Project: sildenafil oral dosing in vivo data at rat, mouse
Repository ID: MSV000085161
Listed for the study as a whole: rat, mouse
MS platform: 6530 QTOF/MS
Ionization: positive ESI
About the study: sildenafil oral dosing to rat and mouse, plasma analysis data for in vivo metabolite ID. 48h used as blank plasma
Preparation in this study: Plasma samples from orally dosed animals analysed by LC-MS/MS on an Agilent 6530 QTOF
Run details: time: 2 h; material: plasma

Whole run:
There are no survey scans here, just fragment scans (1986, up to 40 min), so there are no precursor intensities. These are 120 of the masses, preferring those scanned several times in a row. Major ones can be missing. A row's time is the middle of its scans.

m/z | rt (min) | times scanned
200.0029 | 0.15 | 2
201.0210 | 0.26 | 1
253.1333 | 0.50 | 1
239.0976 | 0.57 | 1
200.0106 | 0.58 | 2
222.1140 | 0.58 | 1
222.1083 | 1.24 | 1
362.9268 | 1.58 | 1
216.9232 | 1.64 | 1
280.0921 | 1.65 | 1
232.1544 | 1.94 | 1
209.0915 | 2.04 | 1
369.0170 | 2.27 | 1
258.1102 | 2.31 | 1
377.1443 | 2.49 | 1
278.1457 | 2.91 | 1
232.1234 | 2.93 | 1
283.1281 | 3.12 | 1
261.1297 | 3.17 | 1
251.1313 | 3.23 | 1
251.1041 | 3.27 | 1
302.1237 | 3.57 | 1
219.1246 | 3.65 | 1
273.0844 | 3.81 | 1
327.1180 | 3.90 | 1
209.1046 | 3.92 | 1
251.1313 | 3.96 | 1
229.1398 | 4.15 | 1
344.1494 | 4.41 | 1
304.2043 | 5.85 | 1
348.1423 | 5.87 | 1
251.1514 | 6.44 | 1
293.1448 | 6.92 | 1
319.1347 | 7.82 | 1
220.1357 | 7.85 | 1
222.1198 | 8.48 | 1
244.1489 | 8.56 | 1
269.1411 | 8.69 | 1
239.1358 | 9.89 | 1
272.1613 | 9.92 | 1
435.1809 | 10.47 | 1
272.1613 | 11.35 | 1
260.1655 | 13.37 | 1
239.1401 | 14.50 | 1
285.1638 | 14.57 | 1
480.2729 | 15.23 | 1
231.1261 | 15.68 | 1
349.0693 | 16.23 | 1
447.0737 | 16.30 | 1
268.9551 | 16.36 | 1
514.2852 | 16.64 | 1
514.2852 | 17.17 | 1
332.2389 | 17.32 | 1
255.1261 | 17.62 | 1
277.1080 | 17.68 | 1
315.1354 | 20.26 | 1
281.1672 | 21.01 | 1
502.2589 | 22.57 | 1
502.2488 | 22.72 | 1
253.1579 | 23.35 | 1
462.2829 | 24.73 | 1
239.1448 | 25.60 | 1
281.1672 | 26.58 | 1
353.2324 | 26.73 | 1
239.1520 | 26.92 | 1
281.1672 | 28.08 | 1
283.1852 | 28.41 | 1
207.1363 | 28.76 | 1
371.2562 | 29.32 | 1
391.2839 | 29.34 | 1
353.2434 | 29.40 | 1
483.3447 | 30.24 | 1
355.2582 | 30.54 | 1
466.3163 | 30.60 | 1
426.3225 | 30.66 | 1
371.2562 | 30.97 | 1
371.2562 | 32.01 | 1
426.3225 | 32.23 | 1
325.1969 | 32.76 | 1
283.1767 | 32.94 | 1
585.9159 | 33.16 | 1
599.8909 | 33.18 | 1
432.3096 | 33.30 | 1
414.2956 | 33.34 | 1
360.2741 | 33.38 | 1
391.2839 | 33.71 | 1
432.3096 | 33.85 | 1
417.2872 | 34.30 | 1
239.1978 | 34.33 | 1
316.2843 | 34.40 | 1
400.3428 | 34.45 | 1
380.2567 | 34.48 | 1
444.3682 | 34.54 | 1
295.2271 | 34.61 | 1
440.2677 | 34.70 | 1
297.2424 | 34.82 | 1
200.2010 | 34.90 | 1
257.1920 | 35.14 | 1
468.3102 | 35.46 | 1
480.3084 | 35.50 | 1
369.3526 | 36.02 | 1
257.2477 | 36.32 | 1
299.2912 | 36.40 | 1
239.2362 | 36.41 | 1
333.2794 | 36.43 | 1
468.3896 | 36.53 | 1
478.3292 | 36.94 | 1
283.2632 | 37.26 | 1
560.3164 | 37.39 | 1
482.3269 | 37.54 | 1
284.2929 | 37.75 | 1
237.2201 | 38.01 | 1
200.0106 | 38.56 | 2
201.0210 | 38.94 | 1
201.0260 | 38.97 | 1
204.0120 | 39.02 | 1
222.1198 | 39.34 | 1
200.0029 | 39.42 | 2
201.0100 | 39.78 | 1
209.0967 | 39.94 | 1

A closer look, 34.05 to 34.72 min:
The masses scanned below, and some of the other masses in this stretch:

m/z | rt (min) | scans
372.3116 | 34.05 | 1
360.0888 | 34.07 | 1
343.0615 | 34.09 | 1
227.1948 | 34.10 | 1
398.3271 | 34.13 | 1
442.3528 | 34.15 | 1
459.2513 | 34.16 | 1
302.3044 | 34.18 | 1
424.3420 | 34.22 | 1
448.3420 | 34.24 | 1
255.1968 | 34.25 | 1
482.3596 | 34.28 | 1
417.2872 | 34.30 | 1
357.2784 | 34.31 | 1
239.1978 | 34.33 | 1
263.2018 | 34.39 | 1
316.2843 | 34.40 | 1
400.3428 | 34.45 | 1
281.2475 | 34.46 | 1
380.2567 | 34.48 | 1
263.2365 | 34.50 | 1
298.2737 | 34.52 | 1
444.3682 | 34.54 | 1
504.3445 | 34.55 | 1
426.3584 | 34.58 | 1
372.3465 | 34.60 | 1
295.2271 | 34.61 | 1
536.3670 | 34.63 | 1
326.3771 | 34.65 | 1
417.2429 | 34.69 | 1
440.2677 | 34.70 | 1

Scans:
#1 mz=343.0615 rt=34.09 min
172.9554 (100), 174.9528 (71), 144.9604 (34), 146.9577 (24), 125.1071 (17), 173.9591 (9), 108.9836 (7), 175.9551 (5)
Reads as inorganic or metal-containing ion.

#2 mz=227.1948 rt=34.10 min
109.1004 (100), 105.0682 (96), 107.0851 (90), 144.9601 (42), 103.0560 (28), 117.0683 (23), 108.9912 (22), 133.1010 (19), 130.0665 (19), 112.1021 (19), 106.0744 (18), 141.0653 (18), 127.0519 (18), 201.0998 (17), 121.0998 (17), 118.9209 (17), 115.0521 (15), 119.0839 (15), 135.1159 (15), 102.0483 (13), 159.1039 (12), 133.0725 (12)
No annotation.

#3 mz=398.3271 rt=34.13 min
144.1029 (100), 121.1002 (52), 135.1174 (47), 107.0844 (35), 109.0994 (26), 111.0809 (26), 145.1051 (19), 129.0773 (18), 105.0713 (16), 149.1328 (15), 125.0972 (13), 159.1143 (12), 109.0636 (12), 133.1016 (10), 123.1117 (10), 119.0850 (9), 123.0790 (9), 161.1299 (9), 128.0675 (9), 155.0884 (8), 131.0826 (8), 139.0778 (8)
By mass alone: 149.1328 C11H17+, 135.1174 C10H15+, 133.1016 C10H13+, 111.0809 C7H11O+.

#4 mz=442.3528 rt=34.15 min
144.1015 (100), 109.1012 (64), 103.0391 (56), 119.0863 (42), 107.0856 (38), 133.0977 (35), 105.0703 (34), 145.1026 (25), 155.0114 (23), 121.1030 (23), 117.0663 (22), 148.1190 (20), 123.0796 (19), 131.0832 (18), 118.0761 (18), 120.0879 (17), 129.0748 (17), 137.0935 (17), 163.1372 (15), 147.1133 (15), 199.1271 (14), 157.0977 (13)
Tentative composition C25H48NO5+.

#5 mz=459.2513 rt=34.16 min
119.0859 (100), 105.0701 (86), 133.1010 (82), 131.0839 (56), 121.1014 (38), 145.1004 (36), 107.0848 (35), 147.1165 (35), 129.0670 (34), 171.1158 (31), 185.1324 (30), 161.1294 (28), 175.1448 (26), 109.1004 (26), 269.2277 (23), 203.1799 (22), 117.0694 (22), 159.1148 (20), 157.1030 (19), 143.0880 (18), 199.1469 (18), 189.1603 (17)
Likely the lipid LPA 20:4 (C23H39O7P, [M+H]+).
Annotated peaks: m/z 105.0701 C8H9+ | m/z 107.0848 C8H11+ | m/z 109.1004 C8H13+ | m/z 117.0694 C9H9+ | m/z 119.0859 C9H11+ | m/z 121.1014 C9H13+ | m/z 133.1010 C10H13+ | m/z 145.1004 C11H13+ | m/z 147.1165 C11H15+ | m/z 185.1324 C14H17+ | m/z 203.1799 C15H23+ | m/z 269.2277 C20H29+

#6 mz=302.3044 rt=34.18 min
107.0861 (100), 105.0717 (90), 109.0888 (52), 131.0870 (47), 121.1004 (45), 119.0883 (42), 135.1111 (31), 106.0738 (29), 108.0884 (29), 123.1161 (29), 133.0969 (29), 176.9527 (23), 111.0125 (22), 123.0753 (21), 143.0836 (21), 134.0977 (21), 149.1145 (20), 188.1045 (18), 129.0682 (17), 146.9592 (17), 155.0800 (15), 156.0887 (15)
No confident match or formula.

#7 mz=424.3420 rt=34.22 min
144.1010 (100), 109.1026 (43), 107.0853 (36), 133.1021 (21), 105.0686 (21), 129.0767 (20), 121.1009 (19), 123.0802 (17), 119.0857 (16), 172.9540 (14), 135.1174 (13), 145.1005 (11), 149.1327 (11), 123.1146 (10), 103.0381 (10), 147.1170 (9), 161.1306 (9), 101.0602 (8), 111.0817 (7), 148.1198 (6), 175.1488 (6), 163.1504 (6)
Ion formula C25H46NO4+; adduct and structure open. A better scan would help confirm this.

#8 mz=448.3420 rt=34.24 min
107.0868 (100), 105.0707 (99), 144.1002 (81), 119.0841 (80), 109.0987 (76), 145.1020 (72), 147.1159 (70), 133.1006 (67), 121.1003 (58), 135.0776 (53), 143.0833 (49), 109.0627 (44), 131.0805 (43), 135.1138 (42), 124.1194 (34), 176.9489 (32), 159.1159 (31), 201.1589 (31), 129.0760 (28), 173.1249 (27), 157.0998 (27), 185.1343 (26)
Tentative composition C27H46NO4+. Some main peaks are unassigned, so the spectrum may be mixed.

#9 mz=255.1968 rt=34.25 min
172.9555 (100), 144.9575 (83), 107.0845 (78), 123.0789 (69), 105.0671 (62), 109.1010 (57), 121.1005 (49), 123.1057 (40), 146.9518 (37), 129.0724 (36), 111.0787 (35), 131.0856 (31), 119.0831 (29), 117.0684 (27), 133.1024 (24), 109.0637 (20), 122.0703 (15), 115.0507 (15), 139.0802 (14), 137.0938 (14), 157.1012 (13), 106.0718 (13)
By mass alone: 109.1010 C8H13+.

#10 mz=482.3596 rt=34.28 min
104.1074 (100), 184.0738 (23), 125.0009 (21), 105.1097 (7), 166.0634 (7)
Likely the lipid LPC O-16:0 (C24H52NO6P, [M+H]+).
Annotated peaks: m/z 104.1074 C5H14NO+ | m/z 125.0009 C2H6O4P+ | m/z 166.0634 C5H13NO3P+ | m/z 184.0738 C5H15NO4P+

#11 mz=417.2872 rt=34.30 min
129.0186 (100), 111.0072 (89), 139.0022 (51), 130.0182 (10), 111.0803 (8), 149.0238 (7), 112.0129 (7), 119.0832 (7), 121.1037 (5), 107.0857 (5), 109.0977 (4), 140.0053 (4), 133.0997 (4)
By mass alone: 129.0186 C5H5O4+, 111.0803 C7H11O+, 107.0857 C8H11+.

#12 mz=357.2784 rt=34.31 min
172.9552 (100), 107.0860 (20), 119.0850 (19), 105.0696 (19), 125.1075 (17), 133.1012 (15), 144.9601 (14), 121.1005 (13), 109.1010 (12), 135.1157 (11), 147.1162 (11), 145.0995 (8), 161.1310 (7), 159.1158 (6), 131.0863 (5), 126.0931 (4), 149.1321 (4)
By mass alone: 133.1012 C10H13+, 125.1075 C7H13N2+, 109.1010 C8H13+, 107.0860 C8H11+, 105.0696 C8H9+.

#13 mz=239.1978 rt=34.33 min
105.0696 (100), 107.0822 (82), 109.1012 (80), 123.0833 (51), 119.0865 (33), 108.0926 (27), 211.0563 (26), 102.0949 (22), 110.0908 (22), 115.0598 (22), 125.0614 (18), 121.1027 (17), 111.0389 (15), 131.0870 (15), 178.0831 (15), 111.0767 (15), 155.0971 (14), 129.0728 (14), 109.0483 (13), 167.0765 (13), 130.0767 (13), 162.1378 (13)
Unassigned.

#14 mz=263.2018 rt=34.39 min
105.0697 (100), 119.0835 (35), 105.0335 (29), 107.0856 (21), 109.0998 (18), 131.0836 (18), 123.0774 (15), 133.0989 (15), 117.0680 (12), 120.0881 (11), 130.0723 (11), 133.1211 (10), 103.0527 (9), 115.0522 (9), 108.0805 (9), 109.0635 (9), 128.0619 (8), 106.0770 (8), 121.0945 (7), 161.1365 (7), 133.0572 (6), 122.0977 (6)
By mass alone: 107.0856 C8H11+, 105.0697 C8H9+.

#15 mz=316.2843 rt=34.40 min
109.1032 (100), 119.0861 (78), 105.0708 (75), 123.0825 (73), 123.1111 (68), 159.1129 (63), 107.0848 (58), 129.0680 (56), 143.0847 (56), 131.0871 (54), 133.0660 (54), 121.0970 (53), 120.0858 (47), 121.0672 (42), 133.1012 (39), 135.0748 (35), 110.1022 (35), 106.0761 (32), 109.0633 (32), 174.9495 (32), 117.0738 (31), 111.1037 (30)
No confident match or formula.

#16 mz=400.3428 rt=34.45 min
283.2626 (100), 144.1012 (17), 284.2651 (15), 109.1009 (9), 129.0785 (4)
Tentative composition C23H46NO4+.
Annotated peaks: m/z 109.1009 C8H13+ | m/z 144.1012 C7H14NO2+ | m/z 283.2626 C18H35O2+

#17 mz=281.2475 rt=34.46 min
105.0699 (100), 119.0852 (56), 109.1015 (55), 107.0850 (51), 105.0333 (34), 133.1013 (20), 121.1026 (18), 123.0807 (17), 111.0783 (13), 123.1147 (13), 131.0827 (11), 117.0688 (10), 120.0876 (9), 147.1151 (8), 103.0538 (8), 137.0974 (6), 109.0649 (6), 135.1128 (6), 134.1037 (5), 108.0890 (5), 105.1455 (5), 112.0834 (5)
Likely formula C18H32O2 ([M+H]+, ion C18H33O2+).
Annotated peaks: m/z 103.0538 C8H7+ | m/z 105.0699 C8H9+ | m/z 107.0850 C8H11+ | m/z 109.0649 C7H9O+ | m/z 109.1015 C8H13+ | m/z 119.0852 C9H11+ | m/z 133.1013 C10H13+

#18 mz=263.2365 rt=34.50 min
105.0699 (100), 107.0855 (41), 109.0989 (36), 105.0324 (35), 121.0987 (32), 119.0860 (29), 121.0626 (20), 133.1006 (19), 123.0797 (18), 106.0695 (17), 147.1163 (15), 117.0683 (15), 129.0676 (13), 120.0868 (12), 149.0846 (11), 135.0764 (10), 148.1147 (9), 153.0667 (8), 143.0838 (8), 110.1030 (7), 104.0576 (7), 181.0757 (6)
Elutes with scan 17, and together they fit one molecule, C18H32O2, as [M+H]+ there and [M+H-H2O]+ here. The ion is then C18H31O+.
Annotated peaks: m/z 105.0699 C8H9+ | m/z 107.0855 C8H11+ | m/z 119.0860 C9H11+ | m/z 133.1006 C10H13+ | m/z 147.1163 C11H15+

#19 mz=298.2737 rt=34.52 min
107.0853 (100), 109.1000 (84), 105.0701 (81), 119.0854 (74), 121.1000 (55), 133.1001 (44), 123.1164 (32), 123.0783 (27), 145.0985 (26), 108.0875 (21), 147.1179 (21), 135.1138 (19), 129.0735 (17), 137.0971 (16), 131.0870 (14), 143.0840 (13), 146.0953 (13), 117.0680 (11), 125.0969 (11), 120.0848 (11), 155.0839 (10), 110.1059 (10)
Elutes with scan 17, and the two masses fit one molecule, C18H32O2, as [M+H]+ there and [M+NH4]+ here. So this ion is probably C18H36NO2+.

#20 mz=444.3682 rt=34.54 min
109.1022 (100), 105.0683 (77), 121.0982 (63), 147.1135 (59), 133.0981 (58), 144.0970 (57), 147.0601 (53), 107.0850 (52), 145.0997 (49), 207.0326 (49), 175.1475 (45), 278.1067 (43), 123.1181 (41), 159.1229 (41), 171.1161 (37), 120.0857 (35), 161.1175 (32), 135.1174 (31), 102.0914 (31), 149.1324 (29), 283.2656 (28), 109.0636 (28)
Ion formula C25H50NO5+; adduct and structure open. Another ion of the same compound would help confirm this.

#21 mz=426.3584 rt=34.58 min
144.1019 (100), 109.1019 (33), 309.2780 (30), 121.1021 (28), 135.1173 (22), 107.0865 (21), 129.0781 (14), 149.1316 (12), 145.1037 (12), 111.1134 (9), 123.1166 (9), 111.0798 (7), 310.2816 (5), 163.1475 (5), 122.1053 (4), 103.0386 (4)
Ion formula C25H48NO4+; adduct and structure open.
Annotated peaks: m/z 103.0386 C4H7O3+ | m/z 107.0865 C8H11+ | m/z 109.1019 C8H13+ | m/z 111.0798 C7H11O+ | m/z 121.1021 C9H13+ | m/z 123.1166 C9H15+ | m/z 135.1173 C10H15+ | m/z 144.1019 C7H14NO2+ | m/z 163.1475 C12H19+

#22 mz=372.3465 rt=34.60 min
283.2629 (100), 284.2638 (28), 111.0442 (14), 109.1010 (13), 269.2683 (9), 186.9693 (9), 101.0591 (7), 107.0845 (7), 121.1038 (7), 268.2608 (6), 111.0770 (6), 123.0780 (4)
Tentative composition C22H46NO3+. A better scan would help confirm this.
Annotated peaks: m/z 101.0591 C5H9O2+ | m/z 109.1010 C8H13+ | m/z 111.0442 C6H7O2+ | m/z 283.2629 C18H35O2+

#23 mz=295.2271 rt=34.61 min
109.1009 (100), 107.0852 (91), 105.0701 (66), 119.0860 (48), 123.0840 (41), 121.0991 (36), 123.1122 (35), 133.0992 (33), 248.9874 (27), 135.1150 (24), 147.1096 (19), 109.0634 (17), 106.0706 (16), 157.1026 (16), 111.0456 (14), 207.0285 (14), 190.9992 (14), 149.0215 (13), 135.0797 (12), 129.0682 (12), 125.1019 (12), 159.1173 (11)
Likely formula C18H30O3 ([M+H]+, ion C18H31O3+).

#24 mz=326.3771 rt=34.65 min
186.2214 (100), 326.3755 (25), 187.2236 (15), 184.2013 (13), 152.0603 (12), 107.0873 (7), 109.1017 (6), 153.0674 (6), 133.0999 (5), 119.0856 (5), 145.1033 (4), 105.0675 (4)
[M]+ of C22H48N; a weak lead is Didecyl-dimethylammonium, CCCCCCCCCC[N+](C)(C)CCCCCCCCCC or something close to it. Likely class: Organonitrogen compounds. A better scan would help confirm this.
Annotated peaks: m/z 186.2214 C12H28N+ | m/z 326.3755 precursor

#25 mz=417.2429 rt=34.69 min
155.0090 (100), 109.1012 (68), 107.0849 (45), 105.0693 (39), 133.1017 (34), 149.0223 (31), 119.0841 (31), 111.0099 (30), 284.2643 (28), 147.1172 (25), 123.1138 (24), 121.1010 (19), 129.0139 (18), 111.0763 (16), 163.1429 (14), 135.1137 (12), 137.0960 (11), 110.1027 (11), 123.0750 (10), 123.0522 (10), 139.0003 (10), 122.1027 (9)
By mass alone: 147.1172 C11H15+, 137.0960 C9H13O+, 133.1017 C10H13+, 121.1010 C9H13+, 109.1012 C8H13+.

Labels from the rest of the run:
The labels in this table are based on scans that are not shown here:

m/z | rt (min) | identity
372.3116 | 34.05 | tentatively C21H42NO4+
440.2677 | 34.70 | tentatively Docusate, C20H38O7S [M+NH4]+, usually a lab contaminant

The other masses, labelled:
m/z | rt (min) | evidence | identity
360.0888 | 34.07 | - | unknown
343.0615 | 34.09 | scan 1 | probably an inorganic or metal-containing ion
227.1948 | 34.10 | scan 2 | unknown
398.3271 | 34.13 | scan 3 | unknown
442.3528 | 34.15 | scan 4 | tentatively C25H48NO5+
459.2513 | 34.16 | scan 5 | likely LPA 20:4, C23H39O7P [M+H]+
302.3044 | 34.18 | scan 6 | unknown
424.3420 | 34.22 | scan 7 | probably C25H46NO4+
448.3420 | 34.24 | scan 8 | tentatively C27H46NO4+ (the spectrum may be mixed)
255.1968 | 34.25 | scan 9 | unknown
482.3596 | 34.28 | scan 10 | likely LPC O-16:0, C24H52NO6P [M+H]+
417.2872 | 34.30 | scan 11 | unknown
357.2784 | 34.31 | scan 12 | unknown
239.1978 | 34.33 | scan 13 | unknown
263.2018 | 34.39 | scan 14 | unknown
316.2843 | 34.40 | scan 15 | unknown
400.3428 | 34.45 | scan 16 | tentatively C23H46NO4+
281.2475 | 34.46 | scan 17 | probably C18H32O2 [M+H]+
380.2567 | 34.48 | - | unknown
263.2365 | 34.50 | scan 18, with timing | probably [M+H-H2O]+ of the molecule that gives 281.2475 (C18H32O2)
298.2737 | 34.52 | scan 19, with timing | probably [M+NH4]+ of the molecule that gives 281.2475 (C18H32O2)
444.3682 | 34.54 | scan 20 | probably C25H50NO5+
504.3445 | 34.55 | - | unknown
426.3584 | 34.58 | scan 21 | C25H48NO4+
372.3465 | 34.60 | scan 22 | tentatively C22H46NO3+
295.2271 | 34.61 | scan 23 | probably C18H30O3 [M+H]+
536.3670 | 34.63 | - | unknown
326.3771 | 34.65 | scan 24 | tentatively Didecyl-dimethylammonium or an isomer, C22H48N [M]+, usually a lab contaminant
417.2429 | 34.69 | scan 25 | unknown

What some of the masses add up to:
- At 34.46 min, 3 masses probably come from one molecule, C18H32O2: 281.2475 [M+H]+, 298.2737 [M+NH4]+ and 263.2365 [M+H-H2O]+.